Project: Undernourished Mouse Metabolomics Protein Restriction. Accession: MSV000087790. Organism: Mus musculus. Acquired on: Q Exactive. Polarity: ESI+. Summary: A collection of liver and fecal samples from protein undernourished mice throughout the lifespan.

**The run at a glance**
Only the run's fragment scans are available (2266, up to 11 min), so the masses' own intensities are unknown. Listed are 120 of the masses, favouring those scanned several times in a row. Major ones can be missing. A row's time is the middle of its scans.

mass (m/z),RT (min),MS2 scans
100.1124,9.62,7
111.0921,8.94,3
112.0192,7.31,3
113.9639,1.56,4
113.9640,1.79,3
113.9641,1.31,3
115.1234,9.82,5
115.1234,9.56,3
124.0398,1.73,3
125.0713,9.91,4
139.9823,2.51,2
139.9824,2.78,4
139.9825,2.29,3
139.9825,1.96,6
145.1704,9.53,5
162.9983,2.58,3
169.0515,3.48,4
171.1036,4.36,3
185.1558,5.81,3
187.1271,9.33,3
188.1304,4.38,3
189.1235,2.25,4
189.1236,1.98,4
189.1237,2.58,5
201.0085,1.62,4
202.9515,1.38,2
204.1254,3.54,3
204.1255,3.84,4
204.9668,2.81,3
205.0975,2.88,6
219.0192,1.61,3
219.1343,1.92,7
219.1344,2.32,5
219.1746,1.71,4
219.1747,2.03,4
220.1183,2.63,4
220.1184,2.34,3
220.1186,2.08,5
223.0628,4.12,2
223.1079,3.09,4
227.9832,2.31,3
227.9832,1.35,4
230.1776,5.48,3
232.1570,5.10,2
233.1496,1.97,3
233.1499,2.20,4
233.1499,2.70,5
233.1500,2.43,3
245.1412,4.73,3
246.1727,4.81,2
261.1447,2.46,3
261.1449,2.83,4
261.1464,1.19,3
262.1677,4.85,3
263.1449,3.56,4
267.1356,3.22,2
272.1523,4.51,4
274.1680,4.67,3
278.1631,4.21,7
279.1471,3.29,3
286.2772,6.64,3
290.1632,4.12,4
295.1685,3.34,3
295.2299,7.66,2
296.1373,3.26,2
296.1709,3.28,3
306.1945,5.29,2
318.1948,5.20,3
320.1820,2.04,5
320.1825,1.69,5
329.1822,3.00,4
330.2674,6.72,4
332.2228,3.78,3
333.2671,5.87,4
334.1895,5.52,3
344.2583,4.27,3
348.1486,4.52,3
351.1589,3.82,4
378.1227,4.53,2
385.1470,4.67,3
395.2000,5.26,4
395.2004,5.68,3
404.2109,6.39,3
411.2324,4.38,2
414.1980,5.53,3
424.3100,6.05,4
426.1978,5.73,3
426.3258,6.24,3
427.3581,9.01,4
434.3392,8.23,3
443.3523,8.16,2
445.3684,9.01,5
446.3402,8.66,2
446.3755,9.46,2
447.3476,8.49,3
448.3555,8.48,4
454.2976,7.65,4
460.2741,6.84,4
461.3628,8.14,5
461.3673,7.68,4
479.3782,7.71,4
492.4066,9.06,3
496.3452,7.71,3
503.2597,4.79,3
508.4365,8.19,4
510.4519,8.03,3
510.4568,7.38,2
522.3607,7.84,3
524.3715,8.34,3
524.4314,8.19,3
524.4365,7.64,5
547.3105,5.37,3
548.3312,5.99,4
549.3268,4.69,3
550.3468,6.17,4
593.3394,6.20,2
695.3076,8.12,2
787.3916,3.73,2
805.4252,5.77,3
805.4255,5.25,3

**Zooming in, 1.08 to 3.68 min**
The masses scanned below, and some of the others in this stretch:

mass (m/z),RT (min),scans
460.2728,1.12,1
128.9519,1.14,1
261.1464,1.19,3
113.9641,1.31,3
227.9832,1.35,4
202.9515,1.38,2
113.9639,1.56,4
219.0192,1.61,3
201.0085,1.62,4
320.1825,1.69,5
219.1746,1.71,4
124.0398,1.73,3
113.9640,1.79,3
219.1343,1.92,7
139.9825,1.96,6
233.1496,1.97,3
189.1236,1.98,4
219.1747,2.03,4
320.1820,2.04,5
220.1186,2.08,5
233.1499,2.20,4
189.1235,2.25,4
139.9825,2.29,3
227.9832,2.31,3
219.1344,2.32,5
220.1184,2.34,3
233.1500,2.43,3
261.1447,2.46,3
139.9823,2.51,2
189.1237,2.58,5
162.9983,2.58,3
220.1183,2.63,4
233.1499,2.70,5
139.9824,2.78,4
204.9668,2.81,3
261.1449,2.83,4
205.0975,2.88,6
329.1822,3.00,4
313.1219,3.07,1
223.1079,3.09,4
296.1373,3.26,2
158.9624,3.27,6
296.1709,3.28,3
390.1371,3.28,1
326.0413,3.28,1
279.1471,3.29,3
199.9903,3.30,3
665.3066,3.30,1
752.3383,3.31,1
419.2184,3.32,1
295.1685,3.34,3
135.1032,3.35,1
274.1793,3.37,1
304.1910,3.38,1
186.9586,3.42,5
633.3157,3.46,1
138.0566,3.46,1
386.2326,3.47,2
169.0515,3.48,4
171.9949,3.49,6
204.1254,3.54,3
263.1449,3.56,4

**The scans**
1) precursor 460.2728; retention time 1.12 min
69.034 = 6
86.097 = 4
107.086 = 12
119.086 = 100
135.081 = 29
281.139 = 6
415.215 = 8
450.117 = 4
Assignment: Low-mass fragments fit 107.086 C8H11+. Tentative formulas, best first: C26H38NO6+, score 0.19. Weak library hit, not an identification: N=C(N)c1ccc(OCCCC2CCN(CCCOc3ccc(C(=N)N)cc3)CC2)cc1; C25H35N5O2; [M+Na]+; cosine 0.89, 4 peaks.

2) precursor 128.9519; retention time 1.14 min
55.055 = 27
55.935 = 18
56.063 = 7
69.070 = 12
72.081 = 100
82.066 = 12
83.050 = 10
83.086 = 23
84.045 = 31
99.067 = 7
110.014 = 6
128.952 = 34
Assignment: No confident match or formula.

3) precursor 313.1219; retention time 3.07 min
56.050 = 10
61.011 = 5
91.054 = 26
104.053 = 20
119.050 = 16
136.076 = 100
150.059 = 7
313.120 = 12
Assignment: Likely Tyr-Met, CSCCC(NC(=O)C(N)Cc1ccc(O)cc1)C(=O)O or a close isomer (C14H20N2O4S, [M+H]+). Class: Carboxylic acids and derivatives.
Assigned peaks: 313.120 = C14H21N2O4S+ (precursor) | 150.059 = C5H12NO2S+ | 136.076 = C8H10NO+ | 119.050 = C8H7O+ | 104.053 = C4H10NS+ | 91.054 = C7H7+ | 61.011 = C2H5S+ | 56.050 = C3H6N+

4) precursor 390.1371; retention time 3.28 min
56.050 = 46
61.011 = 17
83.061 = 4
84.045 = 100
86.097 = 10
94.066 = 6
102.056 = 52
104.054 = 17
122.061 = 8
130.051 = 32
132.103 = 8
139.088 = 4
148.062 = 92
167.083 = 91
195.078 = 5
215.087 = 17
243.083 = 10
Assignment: Composition C15H24N3O7S+; not identified further. A better scan would help confirm this.
Possible structures (probability): Glu-Met-Glu, CSCCC(NC(=O)C(N)CCC(=O)O)C(=O)NC(CCC(=O)O)C(=O)O as [M+H-H2O]+, p=0.11 | CSCCC(NC(=O)C1CCC(=O)N1)C(=O)NC(CCC(=O)O)C(=O)O as [M+H]+ (in silico), p=0.09 | CC=C(NC(=O)C(CCSC)NC=O)C(=O)NC(CCC(=O)O)C(=O)O as [M+H]+ (in silico), p=0.03 | other, p=0.77
Assigned peaks: 167.083 = C8H11N2O2+ | 148.062 = C5H10NO4+ | 139.088 = C7H11N2O+ | 132.103 = C6H14NO2+ | 130.051 = C5H8NO3+ | 122.061 = C7H8NO+ | 104.054 = C4H10NS+ | 102.056 = C4H8NO2+ | 94.066 = C6H8N+ | 86.097 = C5H12N+ | 84.045 = C4H6NO+ | 83.061 = C4H7N2+ | 61.011 = C2H5S+ | 56.050 = C3H6N+

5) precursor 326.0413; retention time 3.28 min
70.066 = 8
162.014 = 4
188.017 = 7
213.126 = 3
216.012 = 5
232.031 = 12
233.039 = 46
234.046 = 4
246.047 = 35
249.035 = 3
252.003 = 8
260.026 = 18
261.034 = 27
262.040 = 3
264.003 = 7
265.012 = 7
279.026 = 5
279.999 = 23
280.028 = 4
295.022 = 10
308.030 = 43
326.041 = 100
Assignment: [M+H]+ of C11H11N5O3S2; best candidate, uncertain: Urothion, CSc1c(C(O)CO)sc2nc3nc(N)[nH]c(=O)c3nc12. A better scan would help confirm this.
Possible structures for C11H11N5O3S2 [M+H]+ (probability): Urothion, CSc1c(C(O)CO)sc2nc3nc(N)[nH]c(=O)c3nc12, p=0.57 | other, p=0.43
Assigned peaks: 326.041 = C11H12N5O3S2+ (precursor) | 308.030 = C11H10N5O2S2+ | 279.999 = C9H6N5O2S2+ | 264.003 = C9H6N5OS2+ | 252.003 = C8H6N5OS2+ | 162.014 = C7H4N3S+ | 70.066 = C4H8N+

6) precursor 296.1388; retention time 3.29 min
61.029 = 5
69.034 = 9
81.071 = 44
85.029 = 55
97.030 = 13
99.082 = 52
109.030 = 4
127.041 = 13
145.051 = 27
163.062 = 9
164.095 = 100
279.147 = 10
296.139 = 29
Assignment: Mass differences fit C5H8O4 to 164.095. Low-mass fragments fit 85.029 C4H5O2+, 81.071 C6H9+. Tentative formulas, best first: C17H18N3O2+, score 0.37.

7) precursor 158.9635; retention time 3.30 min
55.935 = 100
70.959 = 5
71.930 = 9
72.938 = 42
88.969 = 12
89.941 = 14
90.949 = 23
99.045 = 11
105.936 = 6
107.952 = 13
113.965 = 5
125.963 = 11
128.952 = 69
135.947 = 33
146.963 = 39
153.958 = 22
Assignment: Likely salt cluster ion.

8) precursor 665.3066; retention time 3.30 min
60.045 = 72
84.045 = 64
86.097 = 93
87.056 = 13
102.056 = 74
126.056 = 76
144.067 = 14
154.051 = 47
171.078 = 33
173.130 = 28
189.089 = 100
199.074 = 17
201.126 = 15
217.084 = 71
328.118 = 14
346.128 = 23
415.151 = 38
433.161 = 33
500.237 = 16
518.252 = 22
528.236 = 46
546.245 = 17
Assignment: Ion C26H45N6O14+, likely [M+H]+ of C26H44N6O14; structure open. A better scan would help confirm this.
Assigned peaks: 546.245 = C22H36N5O11+ | 415.151 = C16H23N4O9+ | 173.130 = C8H17N2O2+ | 171.078 = C7H11N2O3+ | 154.051 = C7H8NO3+ | 144.067 = C6H10NO3+ | 126.056 = C6H8NO2+ | 102.056 = C4H8NO2+ | 87.056 = C3H7N2O+ | 86.097 = C5H12N+ | 84.045 = C4H6NO+ | 60.045 = C2H6NO+

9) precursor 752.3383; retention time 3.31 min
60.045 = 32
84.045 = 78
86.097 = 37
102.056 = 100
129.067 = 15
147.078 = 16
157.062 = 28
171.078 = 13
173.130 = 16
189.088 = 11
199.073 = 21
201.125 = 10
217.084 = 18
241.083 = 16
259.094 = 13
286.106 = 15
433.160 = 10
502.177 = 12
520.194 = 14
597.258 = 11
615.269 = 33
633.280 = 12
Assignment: Tentative composition C29H50N7O16+.
Assigned peaks: 201.125 = C9H17N2O3+ | 173.130 = C8H17N2O2+ | 171.078 = C7H11N2O3+ | 157.062 = C6H9N2O3+ | 147.078 = C5H11N2O3+ | 129.067 = C5H9N2O2+ | 102.056 = C4H8NO2+ | 86.097 = C5H12N+ | 84.045 = C4H6NO+ | 60.045 = C2H6NO+

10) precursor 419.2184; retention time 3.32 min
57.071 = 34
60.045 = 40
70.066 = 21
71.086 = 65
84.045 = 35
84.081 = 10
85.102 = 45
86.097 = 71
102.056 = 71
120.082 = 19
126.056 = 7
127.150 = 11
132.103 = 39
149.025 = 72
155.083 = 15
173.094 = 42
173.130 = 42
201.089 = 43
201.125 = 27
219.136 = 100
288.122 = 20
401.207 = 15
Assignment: Ion C17H31N4O8+, likely [M+H]+ of C17H30N4O8; structure open. Class: Polypeptides. A better scan would help confirm this.
Assigned peaks: 401.207 = C17H29N4O7+ | 219.136 = C9H19N2O4+ | 201.125 = C9H17N2O3+ | 173.130 = C8H17N2O2+ | 173.094 = C7H13N2O3+ | 155.083 = C7H11N2O2+ | 149.025 = C8H5O3+ | 132.103 = C6H14NO2+ | 127.150 = C9H19+ | 126.056 = C6H8NO2+ | 120.082 = C8H10N+ | 102.056 = C4H8NO2+ | 86.097 = C5H12N+ | 85.102 = C6H13+ | 84.081 = C5H10N+ | 84.045 = C4H6NO+ | 71.086 = C5H11+ | 70.066 = C4H8N+ | 60.045 = C2H6NO+ | 57.071 = C4H9+

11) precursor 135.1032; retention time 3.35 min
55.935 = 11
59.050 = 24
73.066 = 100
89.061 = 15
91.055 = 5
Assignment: Likely 2-(2-Ethoxyethoxy)ethanol, CCOCCOCCO (C6H14O3, [M+H]+). A better scan would help confirm this.
Possible structures for C6H14O3 [M+H]+ (probability): 2-(2-Ethoxyethoxy)ethanol, CCOCCOCCO, p=0.72 | other, p=0.28
Assigned peaks: 89.061 = C4H9O2+ | 73.066 = C4H9O+ | 59.050 = C3H7O+

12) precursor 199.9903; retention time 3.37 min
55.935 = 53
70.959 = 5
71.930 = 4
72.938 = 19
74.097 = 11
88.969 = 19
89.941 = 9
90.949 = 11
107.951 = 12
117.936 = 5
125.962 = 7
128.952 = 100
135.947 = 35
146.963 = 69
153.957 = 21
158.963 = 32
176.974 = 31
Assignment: Likely inorganic or metal-containing ion.

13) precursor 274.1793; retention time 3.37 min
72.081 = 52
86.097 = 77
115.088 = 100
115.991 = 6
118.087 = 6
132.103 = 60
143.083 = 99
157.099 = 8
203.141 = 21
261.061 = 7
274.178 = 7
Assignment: Ion C12H24N3O4+, likely [M+H]+ of C12H23N3O4; structure open. A better scan would help confirm this.
Assigned peaks: 274.178 = C12H24N3O4+ (precursor) | 203.141 = C9H19N2O3+ | 157.099 = C7H13N2O2+ | 143.083 = C6H11N2O2+ | 132.103 = C6H14NO2+ | 118.087 = C5H12NO2+ | 115.088 = C5H11N2O+ | 86.097 = C5H12N+ | 72.081 = C4H10N+

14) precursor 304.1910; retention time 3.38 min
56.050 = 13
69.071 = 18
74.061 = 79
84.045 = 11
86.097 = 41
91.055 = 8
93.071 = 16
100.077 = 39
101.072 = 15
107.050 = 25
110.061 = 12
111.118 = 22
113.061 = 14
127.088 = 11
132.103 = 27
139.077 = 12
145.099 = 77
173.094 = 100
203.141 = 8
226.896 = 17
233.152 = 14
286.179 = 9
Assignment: Tentative composition C18H26NO3+.
Assigned peaks: 286.179 = C18H24NO2+ | 233.152 = C15H21O2+ | 139.077 = C8H11O2+ | 132.103 = C6H14NO2+ | 113.061 = C6H9O2+ | 111.118 = C8H15+ | 110.061 = C6H8NO+ | 107.050 = C7H7O+ | 100.077 = C5H10NO+ | 93.071 = C7H9+ | 91.055 = C7H7+ | 86.097 = C5H12N+ | 84.045 = C4H6NO+ | 74.061 = C3H8NO+ | 69.071 = C5H9+ | 56.050 = C3H6N+

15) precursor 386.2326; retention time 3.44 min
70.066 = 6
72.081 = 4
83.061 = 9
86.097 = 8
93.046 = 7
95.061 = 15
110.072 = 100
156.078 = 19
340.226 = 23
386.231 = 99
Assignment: Tentative composition C18H32N3O6+.
Assigned peaks: 386.231 = C18H32N3O6+ (precursor) | 340.226 = C17H30N3O4+ | 156.078 = C6H10N3O2+ | 110.072 = C5H8N3+ | 95.061 = C5H7N2+ | 93.046 = C5H5N2+ | 86.097 = C5H12N+ | 83.061 = C4H7N2+ | 72.081 = C4H10N+ | 70.066 = C4H8N+

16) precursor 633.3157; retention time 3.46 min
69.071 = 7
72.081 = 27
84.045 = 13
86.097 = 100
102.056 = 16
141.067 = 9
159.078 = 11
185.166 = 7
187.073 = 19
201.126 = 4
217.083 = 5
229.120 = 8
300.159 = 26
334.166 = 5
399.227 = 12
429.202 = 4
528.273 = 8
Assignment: Ion C26H45N6O12+, likely [M+H]+ of C26H44N6O12; structure open. A better scan would help confirm this.
Possible structures for C26H44N6O12 [M+H]+ (probability): CCC(C)C(NC(=O)C(CCC(=O)O)NC(=O)CN)C(=O)NC(C(=O)NC(CCC(=O)O)C(=O)NC(CO)C(=O)O)C(C)C (in silico), p=0.11 | other, p=0.89
Assigned peaks: 185.166 = C10H21N2O+ | 159.078 = C6H11N2O3+ | 141.067 = C6H9N2O2+ | 102.056 = C4H8NO2+ | 86.097 = C5H12N+ | 84.045 = C4H6NO+ | 72.081 = C4H10N+ | 69.071 = C5H9+

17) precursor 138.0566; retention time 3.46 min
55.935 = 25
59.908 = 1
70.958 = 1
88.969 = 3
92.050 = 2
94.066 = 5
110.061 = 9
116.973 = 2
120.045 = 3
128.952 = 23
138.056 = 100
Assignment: Composition C7H8NO2+; not identified further.

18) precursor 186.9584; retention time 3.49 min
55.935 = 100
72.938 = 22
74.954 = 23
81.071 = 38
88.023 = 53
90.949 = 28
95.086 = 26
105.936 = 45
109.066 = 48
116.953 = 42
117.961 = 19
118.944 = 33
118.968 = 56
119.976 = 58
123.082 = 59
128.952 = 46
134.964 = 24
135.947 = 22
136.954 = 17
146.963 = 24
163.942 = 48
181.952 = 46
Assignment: Likely inorganic or metal-containing ion.

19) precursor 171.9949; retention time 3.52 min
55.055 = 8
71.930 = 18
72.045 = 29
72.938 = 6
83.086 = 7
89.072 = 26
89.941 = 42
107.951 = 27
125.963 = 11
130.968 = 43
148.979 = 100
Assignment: Likely inorganic or metal-containing ion.

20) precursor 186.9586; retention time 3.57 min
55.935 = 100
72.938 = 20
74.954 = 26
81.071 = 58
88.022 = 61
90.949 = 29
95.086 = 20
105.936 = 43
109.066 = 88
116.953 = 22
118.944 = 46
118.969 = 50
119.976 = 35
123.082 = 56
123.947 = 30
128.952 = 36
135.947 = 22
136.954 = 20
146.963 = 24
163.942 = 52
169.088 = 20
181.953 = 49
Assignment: Likely inorganic or metal-containing ion.

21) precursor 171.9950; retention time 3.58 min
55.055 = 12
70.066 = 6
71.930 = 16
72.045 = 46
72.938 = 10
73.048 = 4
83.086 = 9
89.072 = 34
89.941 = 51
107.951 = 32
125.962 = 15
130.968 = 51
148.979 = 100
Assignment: Likely inorganic or metal-containing ion.

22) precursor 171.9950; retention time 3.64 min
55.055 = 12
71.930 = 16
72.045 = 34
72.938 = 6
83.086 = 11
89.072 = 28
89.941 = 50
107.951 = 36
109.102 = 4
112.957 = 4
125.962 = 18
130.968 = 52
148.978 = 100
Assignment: Likely inorganic or metal-containing ion.

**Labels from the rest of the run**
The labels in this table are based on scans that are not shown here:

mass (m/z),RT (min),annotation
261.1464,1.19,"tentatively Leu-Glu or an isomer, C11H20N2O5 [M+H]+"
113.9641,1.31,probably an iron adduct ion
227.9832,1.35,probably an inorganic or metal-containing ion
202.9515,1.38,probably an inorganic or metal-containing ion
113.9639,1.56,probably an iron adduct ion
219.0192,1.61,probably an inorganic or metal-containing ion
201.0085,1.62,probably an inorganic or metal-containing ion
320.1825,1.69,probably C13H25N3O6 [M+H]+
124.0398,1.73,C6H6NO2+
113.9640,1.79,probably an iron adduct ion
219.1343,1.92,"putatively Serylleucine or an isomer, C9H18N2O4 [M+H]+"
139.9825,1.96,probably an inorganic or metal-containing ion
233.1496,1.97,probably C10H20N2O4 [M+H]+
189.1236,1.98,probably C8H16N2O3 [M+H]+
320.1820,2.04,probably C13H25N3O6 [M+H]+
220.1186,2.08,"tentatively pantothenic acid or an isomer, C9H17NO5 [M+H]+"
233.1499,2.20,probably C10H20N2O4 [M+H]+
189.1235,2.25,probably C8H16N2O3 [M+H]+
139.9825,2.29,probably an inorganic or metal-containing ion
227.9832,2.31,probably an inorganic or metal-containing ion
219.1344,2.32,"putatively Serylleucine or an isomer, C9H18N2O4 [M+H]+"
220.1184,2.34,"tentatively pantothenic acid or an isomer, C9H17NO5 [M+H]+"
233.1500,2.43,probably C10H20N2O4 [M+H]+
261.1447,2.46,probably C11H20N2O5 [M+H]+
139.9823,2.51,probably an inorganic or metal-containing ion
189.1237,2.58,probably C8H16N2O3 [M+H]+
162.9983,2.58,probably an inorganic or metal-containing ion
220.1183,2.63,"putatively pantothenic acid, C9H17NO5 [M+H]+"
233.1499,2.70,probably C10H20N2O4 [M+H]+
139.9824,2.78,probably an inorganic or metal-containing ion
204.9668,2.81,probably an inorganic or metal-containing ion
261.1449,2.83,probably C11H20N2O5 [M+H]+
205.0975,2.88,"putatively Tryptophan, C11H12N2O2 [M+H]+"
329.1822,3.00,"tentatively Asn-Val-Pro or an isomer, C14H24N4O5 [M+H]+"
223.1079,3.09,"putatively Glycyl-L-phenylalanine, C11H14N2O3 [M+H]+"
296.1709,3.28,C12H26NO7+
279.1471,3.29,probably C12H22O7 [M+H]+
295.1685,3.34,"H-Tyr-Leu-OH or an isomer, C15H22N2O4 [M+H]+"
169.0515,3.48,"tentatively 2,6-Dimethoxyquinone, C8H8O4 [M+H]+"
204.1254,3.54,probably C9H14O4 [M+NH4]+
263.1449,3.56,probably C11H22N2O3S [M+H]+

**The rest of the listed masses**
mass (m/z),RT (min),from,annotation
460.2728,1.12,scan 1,not assigned
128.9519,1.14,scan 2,not assigned
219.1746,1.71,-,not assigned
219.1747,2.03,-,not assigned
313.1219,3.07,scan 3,"likely Tyr-Met or an isomer, C14H20N2O4S [M+H]+"
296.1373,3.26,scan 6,not assigned
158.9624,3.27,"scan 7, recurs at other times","probably a salt cluster ion (perhaps background, or a peak's tail)"
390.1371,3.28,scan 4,probably C15H24N3O7S+
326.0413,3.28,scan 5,"tentatively Urothion, C11H11N5O3S2 [M+H]+"
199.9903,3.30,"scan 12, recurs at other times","probably an inorganic or metal-containing ion (perhaps background, or a peak's tail)"
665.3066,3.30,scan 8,probably C26H44N6O14 [M+H]+
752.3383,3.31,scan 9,tentatively C29H50N7O16+
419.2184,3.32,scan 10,probably C17H30N4O8 [M+H]+
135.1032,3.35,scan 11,"likely 2-(2-Ethoxyethoxy)ethanol, C6H14O3 [M+H]+, usually a lab contaminant"
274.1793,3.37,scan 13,probably C12H23N3O4 [M+H]+
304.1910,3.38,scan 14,tentatively C18H26NO3+
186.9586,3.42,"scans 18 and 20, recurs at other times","probably an inorganic or metal-containing ion (perhaps background, or a peak's tail)"
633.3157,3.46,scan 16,probably C26H44N6O12 [M+H]+
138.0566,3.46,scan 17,probably C7H8NO2+
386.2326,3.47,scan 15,tentatively C18H32N3O6+
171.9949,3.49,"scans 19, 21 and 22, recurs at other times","probably an inorganic or metal-containing ion (perhaps background, or a peak's tail)"